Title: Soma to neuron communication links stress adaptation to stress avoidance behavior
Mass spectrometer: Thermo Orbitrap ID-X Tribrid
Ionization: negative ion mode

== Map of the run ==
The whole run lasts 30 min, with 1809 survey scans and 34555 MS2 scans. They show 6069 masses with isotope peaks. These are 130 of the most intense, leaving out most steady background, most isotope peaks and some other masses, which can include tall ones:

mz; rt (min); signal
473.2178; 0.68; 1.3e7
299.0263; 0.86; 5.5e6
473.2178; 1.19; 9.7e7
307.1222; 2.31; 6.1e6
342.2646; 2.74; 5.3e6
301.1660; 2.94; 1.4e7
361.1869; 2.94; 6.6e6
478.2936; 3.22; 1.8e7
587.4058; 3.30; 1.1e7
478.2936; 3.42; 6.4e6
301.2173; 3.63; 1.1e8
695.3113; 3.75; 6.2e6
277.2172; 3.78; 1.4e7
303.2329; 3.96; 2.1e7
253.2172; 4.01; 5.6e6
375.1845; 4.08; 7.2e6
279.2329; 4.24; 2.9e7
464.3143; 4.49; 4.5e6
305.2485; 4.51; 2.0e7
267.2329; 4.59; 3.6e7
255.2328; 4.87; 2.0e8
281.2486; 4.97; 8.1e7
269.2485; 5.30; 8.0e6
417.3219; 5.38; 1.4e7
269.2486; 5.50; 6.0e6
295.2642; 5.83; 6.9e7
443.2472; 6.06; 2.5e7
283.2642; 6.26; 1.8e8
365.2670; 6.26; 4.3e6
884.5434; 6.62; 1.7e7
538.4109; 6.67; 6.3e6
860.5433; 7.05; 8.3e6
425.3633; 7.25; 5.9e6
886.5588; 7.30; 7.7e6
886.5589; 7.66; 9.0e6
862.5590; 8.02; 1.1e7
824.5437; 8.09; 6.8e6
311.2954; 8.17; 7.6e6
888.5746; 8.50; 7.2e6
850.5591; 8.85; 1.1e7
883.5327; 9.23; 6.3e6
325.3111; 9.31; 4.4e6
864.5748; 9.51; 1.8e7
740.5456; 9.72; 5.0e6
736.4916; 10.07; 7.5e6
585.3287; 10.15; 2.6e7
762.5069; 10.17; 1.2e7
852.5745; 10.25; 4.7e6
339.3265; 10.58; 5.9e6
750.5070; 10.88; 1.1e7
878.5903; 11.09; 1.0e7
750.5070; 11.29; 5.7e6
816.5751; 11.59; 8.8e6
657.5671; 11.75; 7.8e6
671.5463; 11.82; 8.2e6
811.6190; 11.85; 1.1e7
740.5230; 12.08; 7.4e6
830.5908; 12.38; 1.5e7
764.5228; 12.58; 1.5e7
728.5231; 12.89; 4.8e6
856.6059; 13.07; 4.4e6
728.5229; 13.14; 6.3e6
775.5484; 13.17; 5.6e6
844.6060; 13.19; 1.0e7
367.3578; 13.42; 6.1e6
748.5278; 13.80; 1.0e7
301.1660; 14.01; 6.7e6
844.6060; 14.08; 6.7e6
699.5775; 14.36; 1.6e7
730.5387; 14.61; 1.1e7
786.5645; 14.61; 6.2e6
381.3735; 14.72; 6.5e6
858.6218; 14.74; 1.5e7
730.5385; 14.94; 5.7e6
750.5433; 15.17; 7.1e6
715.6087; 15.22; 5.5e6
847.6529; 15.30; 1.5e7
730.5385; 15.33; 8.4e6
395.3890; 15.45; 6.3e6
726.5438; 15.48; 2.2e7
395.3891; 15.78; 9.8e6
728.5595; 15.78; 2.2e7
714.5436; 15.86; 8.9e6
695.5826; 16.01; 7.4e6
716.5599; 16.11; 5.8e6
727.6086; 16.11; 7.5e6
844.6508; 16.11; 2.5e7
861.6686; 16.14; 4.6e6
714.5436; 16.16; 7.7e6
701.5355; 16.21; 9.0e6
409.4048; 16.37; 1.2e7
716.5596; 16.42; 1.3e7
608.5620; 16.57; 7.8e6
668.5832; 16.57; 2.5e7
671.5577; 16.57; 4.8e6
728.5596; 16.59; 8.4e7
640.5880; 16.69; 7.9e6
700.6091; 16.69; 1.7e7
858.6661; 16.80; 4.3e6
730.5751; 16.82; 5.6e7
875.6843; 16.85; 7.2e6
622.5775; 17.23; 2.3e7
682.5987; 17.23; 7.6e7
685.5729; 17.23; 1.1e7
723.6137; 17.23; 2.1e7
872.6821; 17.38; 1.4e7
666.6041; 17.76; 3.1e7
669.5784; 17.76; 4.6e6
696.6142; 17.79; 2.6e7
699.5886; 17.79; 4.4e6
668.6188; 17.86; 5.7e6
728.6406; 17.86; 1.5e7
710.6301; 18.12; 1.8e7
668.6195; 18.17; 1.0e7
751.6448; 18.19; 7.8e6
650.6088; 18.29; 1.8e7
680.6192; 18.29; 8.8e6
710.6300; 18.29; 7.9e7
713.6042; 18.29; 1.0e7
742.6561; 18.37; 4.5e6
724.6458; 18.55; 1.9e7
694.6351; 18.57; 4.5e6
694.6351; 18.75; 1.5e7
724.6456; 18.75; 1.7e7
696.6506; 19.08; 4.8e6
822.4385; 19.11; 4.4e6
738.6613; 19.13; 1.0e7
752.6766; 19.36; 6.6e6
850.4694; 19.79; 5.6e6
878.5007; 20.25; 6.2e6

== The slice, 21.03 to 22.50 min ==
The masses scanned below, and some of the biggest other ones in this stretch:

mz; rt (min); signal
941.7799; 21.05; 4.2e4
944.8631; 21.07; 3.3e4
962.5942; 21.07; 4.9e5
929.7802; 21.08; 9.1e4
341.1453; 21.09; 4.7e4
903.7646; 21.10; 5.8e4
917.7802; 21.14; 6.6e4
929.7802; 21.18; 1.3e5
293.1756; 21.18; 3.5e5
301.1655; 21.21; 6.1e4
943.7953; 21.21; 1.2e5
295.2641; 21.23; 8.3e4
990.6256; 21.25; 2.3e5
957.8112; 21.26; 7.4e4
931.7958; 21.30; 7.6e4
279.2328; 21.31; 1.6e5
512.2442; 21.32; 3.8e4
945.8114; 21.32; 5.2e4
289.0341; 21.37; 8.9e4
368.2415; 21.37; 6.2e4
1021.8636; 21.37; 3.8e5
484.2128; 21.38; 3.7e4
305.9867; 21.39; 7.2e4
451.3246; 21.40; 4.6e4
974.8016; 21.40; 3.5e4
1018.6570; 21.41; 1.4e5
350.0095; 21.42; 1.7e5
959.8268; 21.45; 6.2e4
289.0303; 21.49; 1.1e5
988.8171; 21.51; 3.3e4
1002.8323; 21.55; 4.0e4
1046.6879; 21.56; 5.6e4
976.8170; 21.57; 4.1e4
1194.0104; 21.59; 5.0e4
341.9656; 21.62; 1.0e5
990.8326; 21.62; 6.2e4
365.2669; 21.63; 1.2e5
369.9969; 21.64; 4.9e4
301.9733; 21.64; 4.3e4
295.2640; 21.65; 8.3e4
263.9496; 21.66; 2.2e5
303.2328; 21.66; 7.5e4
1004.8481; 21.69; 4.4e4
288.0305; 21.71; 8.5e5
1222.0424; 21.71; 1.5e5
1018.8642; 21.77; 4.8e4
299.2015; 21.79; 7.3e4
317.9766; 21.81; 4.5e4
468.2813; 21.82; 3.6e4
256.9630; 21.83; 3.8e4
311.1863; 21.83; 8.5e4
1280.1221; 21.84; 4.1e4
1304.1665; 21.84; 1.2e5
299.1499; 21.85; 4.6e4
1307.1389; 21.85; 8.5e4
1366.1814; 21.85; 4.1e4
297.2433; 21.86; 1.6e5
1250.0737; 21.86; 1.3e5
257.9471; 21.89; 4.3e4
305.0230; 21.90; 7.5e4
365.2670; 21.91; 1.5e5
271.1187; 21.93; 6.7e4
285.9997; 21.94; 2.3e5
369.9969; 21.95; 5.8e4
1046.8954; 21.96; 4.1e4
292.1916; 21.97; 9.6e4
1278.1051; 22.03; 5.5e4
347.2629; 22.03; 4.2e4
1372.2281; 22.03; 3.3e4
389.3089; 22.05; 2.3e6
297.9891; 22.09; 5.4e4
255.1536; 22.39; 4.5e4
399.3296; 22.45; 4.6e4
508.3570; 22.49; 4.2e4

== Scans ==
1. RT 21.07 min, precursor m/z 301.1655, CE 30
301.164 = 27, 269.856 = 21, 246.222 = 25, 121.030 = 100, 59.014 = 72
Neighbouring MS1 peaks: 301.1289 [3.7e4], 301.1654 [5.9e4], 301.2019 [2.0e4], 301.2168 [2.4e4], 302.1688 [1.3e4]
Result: Best ion formula, uncertain: C15H25O6-. (p = 0.89) The spectrum may be mixed.
Peak formulas, by exact mass:
  301.164 C15H25O6- precursor
  121.030 C7H5O2-
  59.014 C2H3O2-

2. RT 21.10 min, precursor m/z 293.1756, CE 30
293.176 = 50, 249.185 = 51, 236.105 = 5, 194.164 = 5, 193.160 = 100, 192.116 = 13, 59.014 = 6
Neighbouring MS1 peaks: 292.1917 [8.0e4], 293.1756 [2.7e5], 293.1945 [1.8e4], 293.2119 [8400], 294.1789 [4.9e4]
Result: C17H25O4-; most likely C17H26O4 as [M-H]-. No structure assigned. (p = 0.83).
Peak formulas, by exact mass:
  293.176 C17H25O4- precursor
  249.185 C16H25O2- loss of CO2
  193.160 C13H21O-
  192.116 C12H16O2-•
  59.014 C2H3O2-

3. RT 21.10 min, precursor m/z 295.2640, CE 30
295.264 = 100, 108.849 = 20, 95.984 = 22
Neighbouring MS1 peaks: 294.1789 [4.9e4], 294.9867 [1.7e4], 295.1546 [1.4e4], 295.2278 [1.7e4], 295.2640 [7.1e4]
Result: Best ion formula, uncertain: C19H35O2-. A better scan would help confirm this.

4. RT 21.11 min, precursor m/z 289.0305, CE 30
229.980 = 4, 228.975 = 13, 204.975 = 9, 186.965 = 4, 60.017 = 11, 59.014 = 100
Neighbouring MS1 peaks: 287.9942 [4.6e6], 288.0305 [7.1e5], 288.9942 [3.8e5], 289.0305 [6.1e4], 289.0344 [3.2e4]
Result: Unassigned. The spectrum may be mixed.

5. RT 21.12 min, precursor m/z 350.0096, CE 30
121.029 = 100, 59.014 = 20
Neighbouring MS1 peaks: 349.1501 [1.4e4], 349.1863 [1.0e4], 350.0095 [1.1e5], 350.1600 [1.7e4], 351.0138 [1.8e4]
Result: Tentative formulas, best first: C16H7F3NO3S- 0.12.

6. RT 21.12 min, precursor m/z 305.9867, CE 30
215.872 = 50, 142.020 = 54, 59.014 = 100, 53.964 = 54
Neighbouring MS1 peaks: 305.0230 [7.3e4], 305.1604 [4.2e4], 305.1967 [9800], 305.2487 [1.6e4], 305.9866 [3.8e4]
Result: Reads as inorganic or metal-containing ion. A better scan would help confirm this. (p = 0.78) The spectrum may be mixed.

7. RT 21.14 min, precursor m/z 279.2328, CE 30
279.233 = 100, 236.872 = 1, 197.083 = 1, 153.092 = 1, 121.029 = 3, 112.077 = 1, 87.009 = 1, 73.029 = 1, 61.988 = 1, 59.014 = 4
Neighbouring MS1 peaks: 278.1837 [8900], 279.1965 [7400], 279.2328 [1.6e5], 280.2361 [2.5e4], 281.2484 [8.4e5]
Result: The ion is C18H31O2-.

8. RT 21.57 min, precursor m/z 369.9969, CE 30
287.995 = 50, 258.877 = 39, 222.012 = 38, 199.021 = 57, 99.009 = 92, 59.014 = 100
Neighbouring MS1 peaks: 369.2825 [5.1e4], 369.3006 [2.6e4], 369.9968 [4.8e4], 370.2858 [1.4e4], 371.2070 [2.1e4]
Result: Best ion formula, uncertain: C13H6F6NO3S-. A better scan would help confirm this. (p = 0.88) The spectrum may be mixed.
Ranked candidates for C13H7F6NO3S [M-H]-:
  21% Batabulin, COc1ccc(NS(=O)(=O)c2c(F)c(F)c(F)c(F)c2F)cc1F
  79% something else
Peak formulas, by exact mass:
  287.995 C11H5F3NO3S- loss of C2HF3
  199.021 C9H5F2O3-
  59.014 C2H3O2-

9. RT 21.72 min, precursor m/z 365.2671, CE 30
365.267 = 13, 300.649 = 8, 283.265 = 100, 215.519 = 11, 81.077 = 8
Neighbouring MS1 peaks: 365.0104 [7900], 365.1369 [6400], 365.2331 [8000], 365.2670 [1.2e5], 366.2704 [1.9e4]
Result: Best ion formula, uncertain: C20H38NaO4-. This ion alone may not settle the call. (p = 0.78).
Peak formulas, by exact mass:
  365.267 C20H38NaO4- precursor
  283.265 C18H35O2- loss of C2H3NaO2

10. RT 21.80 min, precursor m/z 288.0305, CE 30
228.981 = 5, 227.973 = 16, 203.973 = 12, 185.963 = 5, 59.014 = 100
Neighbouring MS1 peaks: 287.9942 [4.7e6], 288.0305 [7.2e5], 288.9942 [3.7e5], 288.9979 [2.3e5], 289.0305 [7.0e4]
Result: Tentative formulas, best first: C7H15NO7PS- 0.10. The spectrum may be mixed.

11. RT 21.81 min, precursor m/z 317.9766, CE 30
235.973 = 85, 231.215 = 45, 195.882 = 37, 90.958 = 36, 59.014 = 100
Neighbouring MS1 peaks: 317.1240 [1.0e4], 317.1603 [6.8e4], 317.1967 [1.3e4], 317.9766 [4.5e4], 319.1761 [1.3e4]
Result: Probably not a sample metabolite as such: salt cluster ion, C6H11NO8PNaK-. A better scan would help confirm this. (p = 0.93)

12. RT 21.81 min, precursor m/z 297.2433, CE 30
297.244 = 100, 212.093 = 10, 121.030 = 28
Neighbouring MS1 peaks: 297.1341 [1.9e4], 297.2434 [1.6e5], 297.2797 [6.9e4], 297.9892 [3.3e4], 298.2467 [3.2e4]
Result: Best ion formula, uncertain: C18H33O3-. A better scan would help confirm this. The spectrum may be mixed.

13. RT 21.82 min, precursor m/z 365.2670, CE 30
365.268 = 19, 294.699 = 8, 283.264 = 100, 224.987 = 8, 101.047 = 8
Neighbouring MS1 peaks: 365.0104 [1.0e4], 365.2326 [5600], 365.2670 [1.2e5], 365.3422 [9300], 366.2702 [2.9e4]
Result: Best ion formula, uncertain: C20H38NaO4-. This ion alone may not settle the call. (p = 0.71).
Peak formulas, by exact mass:
  365.268 C20H38NaO4- precursor
  283.264 C18H35O2- loss of C2H3NaO2

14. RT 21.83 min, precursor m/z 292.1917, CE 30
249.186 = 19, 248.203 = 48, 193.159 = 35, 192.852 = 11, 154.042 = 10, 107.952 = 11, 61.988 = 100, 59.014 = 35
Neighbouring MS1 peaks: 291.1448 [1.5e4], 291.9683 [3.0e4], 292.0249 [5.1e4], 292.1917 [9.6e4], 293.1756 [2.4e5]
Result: Best ion formula, uncertain: C17H26NO3-. This ion alone may not settle the call. (p = 0.76) The spectrum may be mixed.
Peak formulas, by exact mass:
  249.186 C16H25O2- loss of HNCO
  193.159 C13H21O- loss of C4H5NO2
  59.014 C2H3O2-

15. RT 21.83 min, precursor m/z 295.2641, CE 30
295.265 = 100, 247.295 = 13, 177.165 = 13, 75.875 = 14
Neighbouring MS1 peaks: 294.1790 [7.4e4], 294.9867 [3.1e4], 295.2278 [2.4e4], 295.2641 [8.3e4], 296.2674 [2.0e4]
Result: Best ion formula, uncertain: C19H35O2-. A better scan would help confirm this. The spectrum may be mixed.

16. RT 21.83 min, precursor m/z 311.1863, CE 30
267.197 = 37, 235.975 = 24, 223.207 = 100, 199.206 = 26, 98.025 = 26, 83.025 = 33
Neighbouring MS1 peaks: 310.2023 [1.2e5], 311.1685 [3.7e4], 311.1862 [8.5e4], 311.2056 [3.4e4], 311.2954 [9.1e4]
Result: C17H27O5-; most likely C17H28O5 as [M-H]-. No structure assigned. A better scan would help confirm this. (p = 0.79) The spectrum may be mixed.
Ranked candidates for C17H28O5 [M-H]-:
  34% COC(C)(C)CCCC(C)CC=C(C(=O)O)C(C)=CC(=O)O
  6% 5-oxo-2-(1-oxododecan-2-yl)oxolane-2-carboxylic acid, CCCCCCCCCCC(C=O)C1(C(=O)O)CCC(=O)O1
  60% something else
Peak formulas, by exact mass:
  267.197 C16H27O3- loss of CO2
  223.207 C15H27O- loss of C2O4

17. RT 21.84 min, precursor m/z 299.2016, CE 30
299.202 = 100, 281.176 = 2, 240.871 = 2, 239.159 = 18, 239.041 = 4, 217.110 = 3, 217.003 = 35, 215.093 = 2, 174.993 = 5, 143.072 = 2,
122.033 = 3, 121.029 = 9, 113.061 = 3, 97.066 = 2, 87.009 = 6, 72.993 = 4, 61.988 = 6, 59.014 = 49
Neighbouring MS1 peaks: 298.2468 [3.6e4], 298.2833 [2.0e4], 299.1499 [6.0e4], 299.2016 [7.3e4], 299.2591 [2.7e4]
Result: Best ion formula, uncertain: C20H27O2-. A better scan would help confirm this. The spectrum may be mixed.

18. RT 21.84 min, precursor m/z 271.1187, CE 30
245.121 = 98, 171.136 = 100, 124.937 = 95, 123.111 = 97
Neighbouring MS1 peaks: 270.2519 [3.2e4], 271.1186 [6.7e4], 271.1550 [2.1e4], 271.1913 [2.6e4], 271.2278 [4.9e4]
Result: Best ion formula, uncertain: C13H19O6-. A better scan would help confirm this. Some main peaks are unassigned, so the spectrum may be mixed. The spectrum may be mixed.

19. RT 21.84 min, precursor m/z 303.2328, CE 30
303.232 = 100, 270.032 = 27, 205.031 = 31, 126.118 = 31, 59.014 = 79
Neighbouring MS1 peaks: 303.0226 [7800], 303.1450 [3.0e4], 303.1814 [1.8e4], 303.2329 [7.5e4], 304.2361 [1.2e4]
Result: The ion is C20H31O2-. A better scan would help confirm this.

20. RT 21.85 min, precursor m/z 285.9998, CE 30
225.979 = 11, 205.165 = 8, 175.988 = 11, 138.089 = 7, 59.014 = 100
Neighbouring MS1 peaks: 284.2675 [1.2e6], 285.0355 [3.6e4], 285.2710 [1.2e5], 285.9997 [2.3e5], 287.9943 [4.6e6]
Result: Tentative formulas, best first: C7H10Cl2N3O5- 0.16; C6H10ClN3O6P- 0.15. Mass differences fit C2H4O2 to 225.979.

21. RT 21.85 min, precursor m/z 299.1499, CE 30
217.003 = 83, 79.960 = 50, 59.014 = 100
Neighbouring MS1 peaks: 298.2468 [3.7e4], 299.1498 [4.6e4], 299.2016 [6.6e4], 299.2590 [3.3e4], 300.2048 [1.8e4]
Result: Best ion formula, uncertain: C15H23O6-. A better scan would help confirm this. The spectrum may be mixed.

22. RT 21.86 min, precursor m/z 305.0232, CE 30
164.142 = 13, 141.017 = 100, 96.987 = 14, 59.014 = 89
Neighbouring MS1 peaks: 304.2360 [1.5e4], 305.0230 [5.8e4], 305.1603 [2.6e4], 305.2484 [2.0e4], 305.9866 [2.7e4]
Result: Probably not a sample metabolite as such: salt cluster ion, C8H12O8Na3-. (p = 0.97) The spectrum may be mixed.

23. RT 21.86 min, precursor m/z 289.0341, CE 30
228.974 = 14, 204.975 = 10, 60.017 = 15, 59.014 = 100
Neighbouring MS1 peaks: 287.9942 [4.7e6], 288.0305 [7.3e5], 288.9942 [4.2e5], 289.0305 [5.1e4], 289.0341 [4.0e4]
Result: Unknown. The spectrum may be mixed.

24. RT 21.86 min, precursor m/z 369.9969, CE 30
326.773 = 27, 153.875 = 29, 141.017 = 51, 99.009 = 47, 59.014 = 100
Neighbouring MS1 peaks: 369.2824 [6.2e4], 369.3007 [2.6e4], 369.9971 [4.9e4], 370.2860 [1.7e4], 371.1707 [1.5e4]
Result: Tentatively Batabulin, COc1ccc(NS(=O)(=O)c2c(F)c(F)c(F)c(F)c2F)cc1F or a related isomer (C13H7F6NO3S, [M-H]-). (p = 0.61) The spectrum may be mixed.
Ranked candidates for C13H7F6NO3S [M-H]-:
  32% Batabulin, COc1ccc(NS(=O)(=O)c2c(F)c(F)c(F)c(F)c2F)cc1F
  68% something else
Peak formulas, by exact mass:
  59.014 C2H3O2-

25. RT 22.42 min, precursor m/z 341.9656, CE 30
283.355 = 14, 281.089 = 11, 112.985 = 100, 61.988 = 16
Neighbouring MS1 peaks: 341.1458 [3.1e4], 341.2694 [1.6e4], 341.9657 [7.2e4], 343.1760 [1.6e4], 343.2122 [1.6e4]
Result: Reads as inorganic or metal-containing ion. A better scan would help confirm this. (p = 0.78)

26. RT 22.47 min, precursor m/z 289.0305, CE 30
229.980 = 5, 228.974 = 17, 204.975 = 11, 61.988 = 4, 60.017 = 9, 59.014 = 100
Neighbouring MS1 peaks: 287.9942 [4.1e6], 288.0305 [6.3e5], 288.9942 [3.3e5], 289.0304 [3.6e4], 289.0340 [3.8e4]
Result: Not annotated. The spectrum may be mixed.

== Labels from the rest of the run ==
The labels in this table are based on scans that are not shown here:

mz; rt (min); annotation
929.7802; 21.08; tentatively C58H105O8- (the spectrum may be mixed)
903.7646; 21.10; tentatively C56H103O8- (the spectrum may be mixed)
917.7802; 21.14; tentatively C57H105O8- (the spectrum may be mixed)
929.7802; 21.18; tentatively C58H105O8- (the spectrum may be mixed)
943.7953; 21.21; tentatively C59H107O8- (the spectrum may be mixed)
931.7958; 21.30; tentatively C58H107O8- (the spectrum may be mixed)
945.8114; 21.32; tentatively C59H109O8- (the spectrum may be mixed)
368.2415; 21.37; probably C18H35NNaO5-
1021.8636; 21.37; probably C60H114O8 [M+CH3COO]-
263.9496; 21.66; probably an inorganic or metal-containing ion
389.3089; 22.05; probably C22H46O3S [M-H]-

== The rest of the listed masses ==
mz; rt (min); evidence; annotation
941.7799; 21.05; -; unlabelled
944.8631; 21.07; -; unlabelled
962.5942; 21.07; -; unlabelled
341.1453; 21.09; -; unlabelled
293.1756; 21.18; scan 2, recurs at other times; probably C17H26O4 [M-H]- (perhaps background, or a peak's tail)
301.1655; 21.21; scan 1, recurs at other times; tentatively C15H25O6- (the spectrum may be mixed) (perhaps background, or a peak's tail)
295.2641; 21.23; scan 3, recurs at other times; tentatively C19H35O2- (perhaps background, or a peak's tail)
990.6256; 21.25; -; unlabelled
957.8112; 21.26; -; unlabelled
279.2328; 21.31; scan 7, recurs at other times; probably C18H31O2- (perhaps background, or a peak's tail)
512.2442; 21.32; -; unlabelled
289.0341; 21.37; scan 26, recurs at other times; unlabelled (perhaps background, or a peak's tail)
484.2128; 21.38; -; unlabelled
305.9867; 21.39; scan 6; probably an inorganic or metal-containing ion
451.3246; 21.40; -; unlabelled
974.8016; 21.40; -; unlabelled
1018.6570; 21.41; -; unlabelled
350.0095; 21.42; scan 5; unlabelled
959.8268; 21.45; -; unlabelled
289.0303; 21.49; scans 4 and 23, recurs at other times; unlabelled (perhaps background, or a peak's tail)
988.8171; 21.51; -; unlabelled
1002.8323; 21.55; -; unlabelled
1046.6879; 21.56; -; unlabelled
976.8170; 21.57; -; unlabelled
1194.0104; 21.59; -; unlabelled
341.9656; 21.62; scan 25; probably an inorganic or metal-containing ion
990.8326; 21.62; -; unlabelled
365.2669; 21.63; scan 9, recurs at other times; tentatively C20H38NaO4- (perhaps background, or a peak's tail)
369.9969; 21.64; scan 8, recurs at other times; tentatively C13H6F6NO3S- (the spectrum may be mixed) (perhaps background, or a peak's tail)
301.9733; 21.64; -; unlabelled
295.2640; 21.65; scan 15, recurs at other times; tentatively C19H35O2- (the spectrum may be mixed) (perhaps background, or a peak's tail)
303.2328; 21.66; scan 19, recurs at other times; probably C20H31O2- (perhaps background, or a peak's tail)
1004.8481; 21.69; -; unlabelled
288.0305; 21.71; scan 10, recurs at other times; unlabelled (perhaps background, or a peak's tail)
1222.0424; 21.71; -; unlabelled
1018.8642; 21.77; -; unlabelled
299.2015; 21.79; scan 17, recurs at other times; tentatively C20H27O2- (the spectrum may be mixed) (perhaps background, or a peak's tail)
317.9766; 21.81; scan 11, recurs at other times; probably a salt cluster ion (perhaps background, or a peak's tail)
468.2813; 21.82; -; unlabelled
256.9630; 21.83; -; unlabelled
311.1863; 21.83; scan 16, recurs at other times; probably C17H28O5 [M-H]- (the spectrum may be mixed) (perhaps background, or a peak's tail)
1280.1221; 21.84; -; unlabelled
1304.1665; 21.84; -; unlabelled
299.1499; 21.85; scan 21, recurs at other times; tentatively C15H23O6- (the spectrum may be mixed) (perhaps background, or a peak's tail)
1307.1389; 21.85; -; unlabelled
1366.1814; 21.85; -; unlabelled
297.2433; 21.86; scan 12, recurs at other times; tentatively C18H33O3- (the spectrum may be mixed) (perhaps background, or a peak's tail)
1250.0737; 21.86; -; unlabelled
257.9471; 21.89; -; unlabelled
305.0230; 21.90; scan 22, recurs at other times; probably a salt cluster ion (perhaps background, or a peak's tail)
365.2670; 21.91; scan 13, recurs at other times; tentatively C20H38NaO4- (perhaps background, or a peak's tail)
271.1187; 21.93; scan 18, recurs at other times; tentatively C13H19O6- (the spectrum may be mixed) (perhaps background, or a peak's tail)
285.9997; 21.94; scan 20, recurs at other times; unlabelled (perhaps background, or a peak's tail)
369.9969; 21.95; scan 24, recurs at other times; tentatively Batabulin or an isomer, C13H7F6NO3S [M-H]- (the spectrum may be mixed) (perhaps background, or a peak's tail)
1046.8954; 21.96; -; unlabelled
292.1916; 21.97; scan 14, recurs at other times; tentatively C17H26NO3- (the spectrum may be mixed) (perhaps background, or a peak's tail)
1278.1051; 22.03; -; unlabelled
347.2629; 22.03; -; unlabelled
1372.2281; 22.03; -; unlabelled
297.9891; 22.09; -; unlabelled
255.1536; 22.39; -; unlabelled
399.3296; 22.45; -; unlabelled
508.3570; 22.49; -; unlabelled